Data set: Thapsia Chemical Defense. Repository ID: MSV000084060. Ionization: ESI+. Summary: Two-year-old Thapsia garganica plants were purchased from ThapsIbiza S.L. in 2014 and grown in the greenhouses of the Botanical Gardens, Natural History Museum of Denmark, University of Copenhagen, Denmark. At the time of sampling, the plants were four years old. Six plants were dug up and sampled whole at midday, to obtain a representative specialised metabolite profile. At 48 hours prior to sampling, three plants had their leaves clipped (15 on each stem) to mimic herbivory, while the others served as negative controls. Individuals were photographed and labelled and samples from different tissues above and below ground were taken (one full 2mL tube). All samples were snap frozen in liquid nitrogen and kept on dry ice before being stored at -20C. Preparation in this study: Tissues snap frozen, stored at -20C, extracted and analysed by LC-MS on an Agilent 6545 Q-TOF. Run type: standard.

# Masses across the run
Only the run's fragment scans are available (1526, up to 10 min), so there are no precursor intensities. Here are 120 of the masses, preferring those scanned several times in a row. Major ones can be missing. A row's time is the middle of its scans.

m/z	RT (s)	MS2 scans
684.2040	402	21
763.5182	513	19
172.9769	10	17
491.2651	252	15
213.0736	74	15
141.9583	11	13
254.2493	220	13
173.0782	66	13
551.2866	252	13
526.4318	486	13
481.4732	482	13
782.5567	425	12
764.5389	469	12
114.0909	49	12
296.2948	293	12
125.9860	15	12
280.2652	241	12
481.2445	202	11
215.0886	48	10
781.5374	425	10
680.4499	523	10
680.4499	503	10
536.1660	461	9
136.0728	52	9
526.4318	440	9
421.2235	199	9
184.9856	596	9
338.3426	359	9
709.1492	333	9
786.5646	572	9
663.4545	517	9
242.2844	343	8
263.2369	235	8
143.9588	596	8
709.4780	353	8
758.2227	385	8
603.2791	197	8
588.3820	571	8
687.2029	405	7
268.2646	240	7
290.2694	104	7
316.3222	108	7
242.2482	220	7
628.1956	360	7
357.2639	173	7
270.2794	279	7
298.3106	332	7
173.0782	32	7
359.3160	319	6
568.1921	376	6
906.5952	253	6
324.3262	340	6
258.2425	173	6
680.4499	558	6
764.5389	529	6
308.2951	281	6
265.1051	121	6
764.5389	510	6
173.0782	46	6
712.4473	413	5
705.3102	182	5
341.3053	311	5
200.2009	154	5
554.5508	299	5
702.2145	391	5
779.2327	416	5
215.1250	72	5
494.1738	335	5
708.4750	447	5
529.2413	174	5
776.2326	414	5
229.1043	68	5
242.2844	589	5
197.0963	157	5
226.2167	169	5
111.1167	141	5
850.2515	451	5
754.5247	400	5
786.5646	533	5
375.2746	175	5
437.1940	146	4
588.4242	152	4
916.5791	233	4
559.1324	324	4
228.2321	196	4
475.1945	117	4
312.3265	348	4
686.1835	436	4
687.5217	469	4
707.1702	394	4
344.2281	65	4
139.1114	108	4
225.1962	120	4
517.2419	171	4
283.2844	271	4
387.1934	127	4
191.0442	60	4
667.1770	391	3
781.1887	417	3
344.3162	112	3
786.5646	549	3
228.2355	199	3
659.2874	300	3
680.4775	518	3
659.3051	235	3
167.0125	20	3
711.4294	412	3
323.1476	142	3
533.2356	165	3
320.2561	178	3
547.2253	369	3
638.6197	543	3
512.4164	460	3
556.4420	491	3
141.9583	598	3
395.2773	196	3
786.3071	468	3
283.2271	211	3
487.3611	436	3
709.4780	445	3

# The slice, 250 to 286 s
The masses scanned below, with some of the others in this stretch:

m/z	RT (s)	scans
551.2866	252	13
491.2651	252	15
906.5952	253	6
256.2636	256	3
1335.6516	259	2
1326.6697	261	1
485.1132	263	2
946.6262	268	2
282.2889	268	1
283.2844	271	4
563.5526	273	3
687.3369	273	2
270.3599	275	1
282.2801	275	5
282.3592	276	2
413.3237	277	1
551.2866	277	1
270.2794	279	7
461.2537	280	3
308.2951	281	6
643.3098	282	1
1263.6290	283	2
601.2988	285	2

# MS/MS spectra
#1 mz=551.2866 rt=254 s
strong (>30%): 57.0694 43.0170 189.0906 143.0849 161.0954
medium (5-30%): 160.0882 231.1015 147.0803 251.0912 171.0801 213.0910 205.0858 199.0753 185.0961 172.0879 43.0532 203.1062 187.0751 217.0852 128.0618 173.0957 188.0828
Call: Tentative composition C29H43O10+. (p = 0.81).
Annotated peaks: 43.0170: C2H3O+; 43.0532: C3H7+; 57.0694: C4H9+; 143.0849: C11H11+; 147.0803: C10H11O+; 160.0882: C11H12O+•; 161.0954: C11H13O+; 171.0801: C12H11O+; 172.0879: C12H12O+•; 173.0957: C12H13O+; 185.0961: C13H13O+; 187.0751: C12H11O2+; 189.0906: C12H13O2+; 199.0753: C13H11O2+; 203.1062: C13H15O2+; 205.0858: C12H13O3+; 213.0910: C14H13O2+; 217.0852: C13H13O3+; 231.1015: C14H15O3+; 251.0912: C13H15O5+

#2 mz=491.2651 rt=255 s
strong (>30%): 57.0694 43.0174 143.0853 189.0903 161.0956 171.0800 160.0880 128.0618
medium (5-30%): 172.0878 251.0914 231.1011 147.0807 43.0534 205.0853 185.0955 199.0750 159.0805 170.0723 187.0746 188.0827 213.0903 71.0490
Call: Composition C27H39O8+; not identified further. (p = 0.93).
Annotated peaks: 43.0174: C2H3O+; 43.0534: C3H7+; 57.0694: C4H9+; 71.0490: C4H7O+; 128.0618: C10H8+•; 143.0853: C11H11+; 147.0807: C10H11O+; 159.0805: C11H11O+; 160.0880: C11H12O+•; 161.0956: C11H13O+; 170.0723: C12H10O+•; 171.0800: C12H11O+; 172.0878: C12H12O+•; 185.0955: C13H13O+; 187.0746: C12H11O2+; 188.0827: C12H12O2+•; 189.0903: C12H13O2+; 199.0750: C13H11O2+; 205.0853: C12H13O3+; 213.0903: C14H13O2+; 231.1011: C14H15O3+; 251.0914: C13H15O5+

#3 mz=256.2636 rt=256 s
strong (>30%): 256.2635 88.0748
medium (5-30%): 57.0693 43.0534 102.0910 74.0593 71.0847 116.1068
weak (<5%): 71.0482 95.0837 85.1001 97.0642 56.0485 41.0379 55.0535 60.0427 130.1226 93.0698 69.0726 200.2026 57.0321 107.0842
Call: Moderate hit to Palmitamide, C(CCCCCCCCCCCCCC)C(N)=O; C16H33NO as [M+H]+. The formula is firmer than the structure. Chain isomers are possible. Class: Lipids and lipid-like molecules / Fatty Acyls.
Annotated peaks: 55.0535: C4H7+; 57.0693: C4H9+ (loss of C12H25NO); 71.0482: C4H7O+ (loss of C12H27N); 71.0847: C5H11+ (loss of C11H23NO); 74.0593: C3H8NO+ (loss of C13H26); 85.1001: C6H13+ (loss of C10H21NO); 88.0748: C4H10NO+ (loss of C12H24); 97.0642: C6H9O+; 102.0910: C5H12NO+ (loss of C11H22); 116.1068: C6H14NO+ (loss of C10H20); 130.1226: C7H16NO+ (loss of C9H18); 256.2635: C16H34NO+ (precursor)

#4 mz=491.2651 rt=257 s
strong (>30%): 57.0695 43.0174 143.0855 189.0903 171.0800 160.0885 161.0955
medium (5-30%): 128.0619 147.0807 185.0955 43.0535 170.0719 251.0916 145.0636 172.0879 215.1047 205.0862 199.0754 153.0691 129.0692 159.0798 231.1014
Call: Composition C27H39O8+; not identified further. (p = 0.93).
Annotated peaks: 43.0174: C2H3O+; 43.0535: C3H7+; 57.0695: C4H9+; 128.0619: C10H8+•; 129.0692: C10H9+; 143.0855: C11H11+; 145.0636: C10H9O+; 147.0807: C10H11O+; 153.0691: C12H9+; 159.0798: C11H11O+; 160.0885: C11H12O+•; 161.0955: C11H13O+; 170.0719: C12H10O+•; 171.0800: C12H11O+; 172.0879: C12H12O+•; 185.0955: C13H13O+; 189.0903: C12H13O2+; 199.0754: C13H11O2+; 205.0862: C12H13O3+; 215.1047: C14H15O2+; 231.1014: C14H15O3+; 251.0916: C13H15O5+

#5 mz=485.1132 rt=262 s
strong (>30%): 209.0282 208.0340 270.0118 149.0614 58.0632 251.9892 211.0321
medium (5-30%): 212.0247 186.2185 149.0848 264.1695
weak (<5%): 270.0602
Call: Tentative composition C23H21F3N2NaO3S+. This ion alone may not settle the call. (p = 0.70).
Annotated peaks: 149.0614: C6H10FO3+; 208.0340: C9H6F3NNa+; 209.0282: C8H5F3N2Na+

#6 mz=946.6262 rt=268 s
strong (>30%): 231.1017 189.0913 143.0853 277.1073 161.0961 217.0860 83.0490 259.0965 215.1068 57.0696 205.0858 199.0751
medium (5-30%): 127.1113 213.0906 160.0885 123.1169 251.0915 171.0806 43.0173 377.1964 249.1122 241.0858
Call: Small ions: 143.0853 C11H11+, 123.1169 C9H15+, 57.0696 C4H9+, 43.0173 C2H3O+.

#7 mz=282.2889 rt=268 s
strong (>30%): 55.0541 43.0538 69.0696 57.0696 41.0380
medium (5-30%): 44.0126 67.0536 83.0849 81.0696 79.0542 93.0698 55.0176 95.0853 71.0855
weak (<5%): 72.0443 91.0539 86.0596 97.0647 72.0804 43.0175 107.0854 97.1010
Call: Small ions: 95.0853 C7H11+, 83.0849 C6H11+, 81.0696 C6H9+, 79.0542 C6H7+, 71.0855 C5H11+, 69.0696 C5H9+, 67.0536 C5H7+, 57.0696 C4H9+, 55.0541 C4H7+, 55.0176 C3H3O+, 43.0538 C3H7+, 41.0380 C3H5+. Tentative formulas, best first: C17H36N3+, score 0.13.

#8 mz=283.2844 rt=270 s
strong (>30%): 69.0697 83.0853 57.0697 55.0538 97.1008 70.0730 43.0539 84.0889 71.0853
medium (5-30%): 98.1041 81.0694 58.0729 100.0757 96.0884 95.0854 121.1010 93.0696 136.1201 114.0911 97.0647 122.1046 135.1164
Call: A weak lead: FA 18:1 amide, C18H35NO, [M+H]+. What was isolated is the M+1 isotope of that ion. (p = 0.63)

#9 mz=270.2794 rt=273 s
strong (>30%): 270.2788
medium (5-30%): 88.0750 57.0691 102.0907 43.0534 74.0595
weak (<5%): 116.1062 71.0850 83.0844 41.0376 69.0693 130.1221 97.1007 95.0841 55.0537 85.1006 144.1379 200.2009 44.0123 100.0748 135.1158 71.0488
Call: [M+H]+ of C17H35NO; a weak lead is Heptadecanamide, CCCCCCCCCCCCCCCCC(N)=O or something close to it. (p = 0.56). Class: Fatty Acyls.
Annotated peaks: 41.0376: C3H5+; 43.0534: C3H7+; 44.0123: CH2NO+; 55.0537: C4H7+; 57.0691: C4H9+; 69.0693: C5H9+; 71.0850: C5H11+ (loss of C12H25NO); 74.0595: C3H8NO+ (loss of C14H28); 83.0844: C6H11+ (loss of C11H25NO); 85.1006: C6H13+ (loss of C11H23NO); 88.0750: C4H10NO+ (loss of C13H26); 95.0841: C7H11+; 97.1007: C7H13+ (loss of C10H23NO); 100.0748: C5H10NO+ (loss of C12H26); 102.0907: C5H12NO+ (loss of C12H24); 116.1062: C6H14NO+ (loss of C11H22); 130.1221: C7H16NO+ (loss of C10H20); 135.1158: C10H15+; 144.1379: C8H18NO+ (loss of C9H18); 200.2009: C12H26NO+ (loss of C5H10); 270.2788: C17H36NO+ (precursor)

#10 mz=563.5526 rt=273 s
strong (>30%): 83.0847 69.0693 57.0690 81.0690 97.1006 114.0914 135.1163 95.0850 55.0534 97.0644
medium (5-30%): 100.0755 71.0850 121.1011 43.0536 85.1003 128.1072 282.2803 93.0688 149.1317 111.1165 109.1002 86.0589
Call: Composition C36H71N2O2+; not identified further. (p = 1.00). Class: Fatty Acyls.
Annotated peaks: 43.0536: C3H7+; 55.0534: C4H7+; 57.0690: C4H9+; 69.0693: C5H9+; 71.0850: C5H11+; 81.0690: C6H9+; 83.0847: C6H11+; 85.1003: C6H13+; 86.0589: C4H8NO+; 93.0688: C7H9+; 95.0850: C7H11+; 97.0644: C6H9O+; 97.1006: C7H13+; 100.0755: C5H10NO+; 109.1002: C8H13+; 111.1165: C8H15+; 114.0914: C6H12NO+; 121.1011: C9H13+; 128.1072: C7H14NO+; 135.1163: C10H15+; 149.1317: C11H17+; 282.2803: C18H36NO+

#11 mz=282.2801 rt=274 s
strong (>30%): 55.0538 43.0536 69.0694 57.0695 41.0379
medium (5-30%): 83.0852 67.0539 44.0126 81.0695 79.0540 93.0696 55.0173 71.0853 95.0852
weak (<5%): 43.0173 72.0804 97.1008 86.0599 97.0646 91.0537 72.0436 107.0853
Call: Composition C18H36NO+; not identified further. Possibly formed in the source. (p = 1.00).
Annotated peaks: 41.0379: C3H5+; 43.0536: C3H7+; 44.0126: CH2NO+; 55.0173: C3H3O+; 55.0538: C4H7+; 57.0695: C4H9+; 67.0539: C5H7+; 69.0694: C5H9+; 71.0853: C5H11+; 79.0540: C6H7+; 81.0695: C6H9+; 83.0852: C6H11+ (loss of C12H25NO); 93.0696: C7H9+; 95.0852: C7H11+ (loss of C11H25NO)

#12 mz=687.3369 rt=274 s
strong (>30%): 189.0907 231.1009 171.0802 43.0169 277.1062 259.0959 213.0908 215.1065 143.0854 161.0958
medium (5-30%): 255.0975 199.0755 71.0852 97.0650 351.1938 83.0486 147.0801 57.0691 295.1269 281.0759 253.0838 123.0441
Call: Tentative composition C35H52NaO12+. This scan alone may not settle the call. (p = 0.80).
Annotated peaks: 43.0169: C2H3O+; 57.0691: C4H9+; 71.0852: C5H11+; 83.0486: C5H7O+; 97.0650: C6H9O+; 123.0441: C7H7O2+; 143.0854: C11H11+; 147.0801: C10H11O+; 161.0958: C11H13O+; 171.0802: C12H11O+; 189.0907: C12H13O2+; 199.0755: C13H11O2+; 213.0908: C14H13O2+; 215.1065: C14H15O2+; 231.1009: C14H15O3+; 255.0975: C14H16NaO3+; 259.0959: C15H15O4+; 277.1062: C15H17O5+; 281.0759: C15H14NaO4+

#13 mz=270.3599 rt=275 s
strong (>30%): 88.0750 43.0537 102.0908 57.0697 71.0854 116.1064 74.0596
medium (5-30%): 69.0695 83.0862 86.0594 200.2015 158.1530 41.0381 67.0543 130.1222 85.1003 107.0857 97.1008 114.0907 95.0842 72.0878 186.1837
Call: Small ions: 69.0695 C5H9+, 67.0543 C5H7+, 57.0697 C4H9+, 43.0537 C3H7+, 41.0381 C3H5+.

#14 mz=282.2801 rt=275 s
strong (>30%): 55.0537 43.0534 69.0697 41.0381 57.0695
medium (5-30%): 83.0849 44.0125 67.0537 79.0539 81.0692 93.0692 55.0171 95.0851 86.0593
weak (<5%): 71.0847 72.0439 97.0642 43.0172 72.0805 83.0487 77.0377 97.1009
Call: Composition C18H36NO+; not identified further. Possibly formed in the source. (p = 1.00).
Annotated peaks: 41.0381: C3H5+; 43.0534: C3H7+; 44.0125: CH2NO+; 55.0171: C3H3O+; 55.0537: C4H7+; 57.0695: C4H9+; 67.0537: C5H7+; 69.0697: C5H9+; 71.0847: C5H11+; 72.0439: C3H6NO+; 79.0539: C6H7+; 81.0692: C6H9+; 83.0849: C6H11+ (loss of C12H25NO); 86.0593: C4H8NO+ (loss of C14H28); 93.0692: C7H9+; 95.0851: C7H11+ (loss of C11H25NO)

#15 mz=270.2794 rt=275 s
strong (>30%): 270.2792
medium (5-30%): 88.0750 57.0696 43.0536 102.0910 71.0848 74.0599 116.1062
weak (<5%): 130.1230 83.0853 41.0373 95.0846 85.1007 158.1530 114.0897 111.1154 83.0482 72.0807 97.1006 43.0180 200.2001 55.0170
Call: [M+H]+ of C17H35NO; a weak lead is Heptadecanamide, CCCCCCCCCCCCCCCCC(N)=O or something close to it. (p = 0.56). Class: Fatty Acyls.
Annotated peaks: 41.0373: C3H5+; 43.0180: C2H3O+; 43.0536: C3H7+; 55.0170: C3H3O+; 57.0696: C4H9+; 71.0848: C5H11+ (loss of C12H25NO); 72.0807: C4H10N+ (loss of C13H26O); 74.0599: C3H8NO+ (loss of C14H28); 83.0482: C5H7O+; 83.0853: C6H11+ (loss of C11H25NO); 85.1007: C6H13+ (loss of C11H23NO); 88.0750: C4H10NO+ (loss of C13H26); 95.0846: C7H11+; 97.1006: C7H13+ (loss of C10H23NO); 102.0910: C5H12NO+ (loss of C12H24); 111.1154: C8H15+ (loss of C9H21NO); 116.1062: C6H14NO+ (loss of C11H22); 130.1230: C7H16NO+ (loss of C10H20); 158.1530: C9H20NO+ (loss of C8H16); 200.2001: C12H26NO+ (loss of C5H10); 270.2792: C17H36NO+ (precursor)

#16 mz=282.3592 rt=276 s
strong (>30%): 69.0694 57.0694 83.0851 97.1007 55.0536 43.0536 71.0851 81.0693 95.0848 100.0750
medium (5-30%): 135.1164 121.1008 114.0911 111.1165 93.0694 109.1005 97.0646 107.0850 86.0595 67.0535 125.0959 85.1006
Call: Small ions: 81.0693 C6H9+, 71.0851 C5H11+, 69.0694 C5H9+, 67.0535 C5H7+, 57.0694 C4H9+, 55.0536 C4H7+, 43.0536 C3H7+.

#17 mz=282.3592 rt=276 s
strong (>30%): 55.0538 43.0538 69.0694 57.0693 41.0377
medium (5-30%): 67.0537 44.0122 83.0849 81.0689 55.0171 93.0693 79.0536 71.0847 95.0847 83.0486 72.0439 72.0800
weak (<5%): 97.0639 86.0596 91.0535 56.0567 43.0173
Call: Small ions: 79.0536 C6H7+, 72.0800 C4H10N+, 72.0439 C3H6NO+, 71.0847 C5H11+, 69.0694 C5H9+, 67.0537 C5H7+, 57.0693 C4H9+, 55.0538 C4H7+, 55.0171 C3H3O+, 43.0538 C3H7+, 41.0377 C3H5+.

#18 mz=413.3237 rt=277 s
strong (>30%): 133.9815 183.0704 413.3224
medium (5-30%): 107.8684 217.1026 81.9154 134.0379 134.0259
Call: Tentative composition C22H46NaO5+. This scan alone may not settle the call. Some main peaks are unassigned, so the spectrum may be mixed.

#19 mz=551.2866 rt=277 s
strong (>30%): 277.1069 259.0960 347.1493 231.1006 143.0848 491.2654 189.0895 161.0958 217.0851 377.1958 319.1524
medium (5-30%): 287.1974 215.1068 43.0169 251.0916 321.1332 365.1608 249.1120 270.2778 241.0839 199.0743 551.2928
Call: Tentative composition C29H43O10+. (p = 0.78).
Annotated peaks: 43.0169: C2H3O+; 143.0848: C11H11+; 161.0958: C11H13O+; 189.0895: C12H13O2+; 199.0743: C13H11O2+; 215.1068: C14H15O2+; 217.0851: C13H13O3+; 231.1006: C14H15O3+; 241.0839: C15H13O3+; 249.1120: C14H17O4+; 251.0916: C13H15O5+; 259.0960: C15H15O4+; 277.1069: C15H17O5+; 319.1524: C18H23O5+; 321.1332: C17H21O6+; 347.1493: C19H23O6+; 365.1608: C19H25O7+ (loss of C10H18O3); 377.1958: C21H29O6+ (loss of C8H14O4); 491.2654: C27H39O8+ (loss of C2H4O2)

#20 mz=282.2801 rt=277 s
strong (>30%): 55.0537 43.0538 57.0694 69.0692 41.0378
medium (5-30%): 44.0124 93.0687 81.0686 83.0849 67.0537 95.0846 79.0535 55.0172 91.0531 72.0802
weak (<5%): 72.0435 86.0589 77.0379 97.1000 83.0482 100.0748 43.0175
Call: Likely formula C18H35NO ([M+H]+, ion C18H36NO+). (p = 0.96).
Annotated peaks: 41.0378: C3H5+; 43.0538: C3H7+; 44.0124: CH2NO+; 55.0172: C3H3O+; 55.0537: C4H7+; 57.0694: C4H9+; 67.0537: C5H7+; 69.0692: C5H9+; 72.0435: C3H6NO+; 72.0802: C4H10N+; 77.0379: C6H5+; 79.0535: C6H7+; 81.0686: C6H9+; 83.0849: C6H11+ (loss of C12H25NO); 86.0589: C4H8NO+ (loss of C14H28); 91.0531: C7H7+; 93.0687: C7H9+; 95.0846: C7H11+ (loss of C11H25NO); 97.1000: C7H13+ (loss of C11H23NO)

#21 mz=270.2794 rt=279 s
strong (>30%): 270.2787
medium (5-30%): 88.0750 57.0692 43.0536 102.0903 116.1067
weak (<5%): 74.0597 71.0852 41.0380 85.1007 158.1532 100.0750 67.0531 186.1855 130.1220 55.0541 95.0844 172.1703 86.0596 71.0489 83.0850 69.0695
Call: [M+H]+ of C17H35NO; a weak lead is Heptadecanamide, CCCCCCCCCCCCCCCCC(N)=O or something close to it. (p = 0.55). Class: Fatty Acyls.
Annotated peaks: 41.0380: C3H5+; 43.0536: C3H7+; 55.0541: C4H7+; 57.0692: C4H9+; 67.0531: C5H7+; 69.0695: C5H9+; 71.0489: C4H7O+ (loss of C13H29N); 71.0852: C5H11+ (loss of C12H25NO); 74.0597: C3H8NO+ (loss of C14H28); 83.0850: C6H11+ (loss of C11H25NO); 85.1007: C6H13+ (loss of C11H23NO); 86.0596: C4H8NO+ (loss of C13H28); 88.0750: C4H10NO+ (loss of C13H26); 95.0844: C7H11+; 100.0750: C5H10NO+ (loss of C12H26); 102.0903: C5H12NO+ (loss of C12H24); 116.1067: C6H14NO+ (loss of C11H22); 130.1220: C7H16NO+ (loss of C10H20); 158.1532: C9H20NO+ (loss of C8H16); 172.1703: C10H22NO+ (loss of C7H14); 186.1855: C11H24NO+ (loss of C6H12); 270.2787: C17H36NO+ (precursor)

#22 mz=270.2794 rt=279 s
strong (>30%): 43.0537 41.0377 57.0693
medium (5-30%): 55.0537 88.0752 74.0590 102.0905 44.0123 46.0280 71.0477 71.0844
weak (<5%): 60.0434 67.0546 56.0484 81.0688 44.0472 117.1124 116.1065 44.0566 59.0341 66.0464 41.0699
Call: Likely formula C17H35NO ([M+H]+, ion C17H36NO+). (p = 0.98).
Annotated peaks: 41.0377: C3H5+; 43.0537: C3H7+; 44.0123: CH2NO+; 46.0280: CH4NO+; 55.0537: C4H7+; 56.0484: C3H6N+; 57.0693: C4H9+; 60.0434: C2H6NO+; 67.0546: C5H7+; 71.0844: C5H11+ (loss of C12H25NO); 74.0590: C3H8NO+ (loss of C14H28); 81.0688: C6H9+; 88.0752: C4H10NO+ (loss of C13H26); 102.0905: C5H12NO+ (loss of C12H24)

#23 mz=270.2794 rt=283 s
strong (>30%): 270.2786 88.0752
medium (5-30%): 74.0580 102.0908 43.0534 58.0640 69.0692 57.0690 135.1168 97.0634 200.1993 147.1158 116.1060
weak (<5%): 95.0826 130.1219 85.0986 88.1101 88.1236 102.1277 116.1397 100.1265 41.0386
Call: Likely formula C17H35NO ([M+H]+, ion C17H36NO+). (p = 0.98).
Annotated peaks: 43.0534: C3H7+; 57.0690: C4H9+; 58.0640: C3H8N+; 69.0692: C5H9+; 88.0752: C4H10NO+ (loss of C13H26); 97.0634: C6H9O+; 102.0908: C5H12NO+ (loss of C12H24); 116.1060: C6H14NO+ (loss of C11H22); 130.1219: C7H16NO+ (loss of C10H20); 135.1168: C10H15+; 200.1993: C12H26NO+ (loss of C5H10); 270.2786: C17H36NO+ (precursor)

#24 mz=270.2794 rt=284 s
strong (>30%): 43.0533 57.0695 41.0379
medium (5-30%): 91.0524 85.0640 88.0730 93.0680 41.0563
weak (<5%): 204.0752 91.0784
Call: Composition C17H36NO+; not identified further. (p = 1.00).
Annotated peaks: 41.0379: C3H5+; 43.0533: C3H7+; 57.0695: C4H9+; 85.0640: C5H9O+ (loss of C12H27N)

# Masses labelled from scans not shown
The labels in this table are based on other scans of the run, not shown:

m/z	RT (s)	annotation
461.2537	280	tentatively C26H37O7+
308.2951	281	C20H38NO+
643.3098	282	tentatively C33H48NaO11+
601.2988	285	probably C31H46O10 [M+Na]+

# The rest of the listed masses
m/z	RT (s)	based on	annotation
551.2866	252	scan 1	tentatively C29H43O10+
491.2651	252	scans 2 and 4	C27H39O8+
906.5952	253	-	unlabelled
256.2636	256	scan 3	tentatively Palmitamide or an isomer, C16H33NO [M+H]+, usually a lab contaminant
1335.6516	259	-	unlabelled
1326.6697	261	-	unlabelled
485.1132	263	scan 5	tentatively C23H21F3N2NaO3S+
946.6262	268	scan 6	unlabelled
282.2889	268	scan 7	unlabelled
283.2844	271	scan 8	perhaps an isotope peak of C18H36NO+
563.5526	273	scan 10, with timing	probably [2M+H]+ of the molecule that gives 282.2801 (C18H35NO)
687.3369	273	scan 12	tentatively C35H52NaO12+
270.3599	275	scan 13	unlabelled
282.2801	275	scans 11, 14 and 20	probably C18H35NO [M+H]+
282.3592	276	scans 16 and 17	unlabelled
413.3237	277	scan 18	tentatively C22H46NaO5+ (the spectrum may be mixed)
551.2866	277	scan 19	tentatively C29H43O10+
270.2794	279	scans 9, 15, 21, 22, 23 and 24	tentatively Heptadecanamide or an isomer, C17H35NO [M+H]+, usually a lab contaminant
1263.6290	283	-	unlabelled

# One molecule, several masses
- At 275 s, 2 masses probably come from one molecule, C18H35NO: 282.2801 [M+H]+ and 563.5526 [2M+H]+.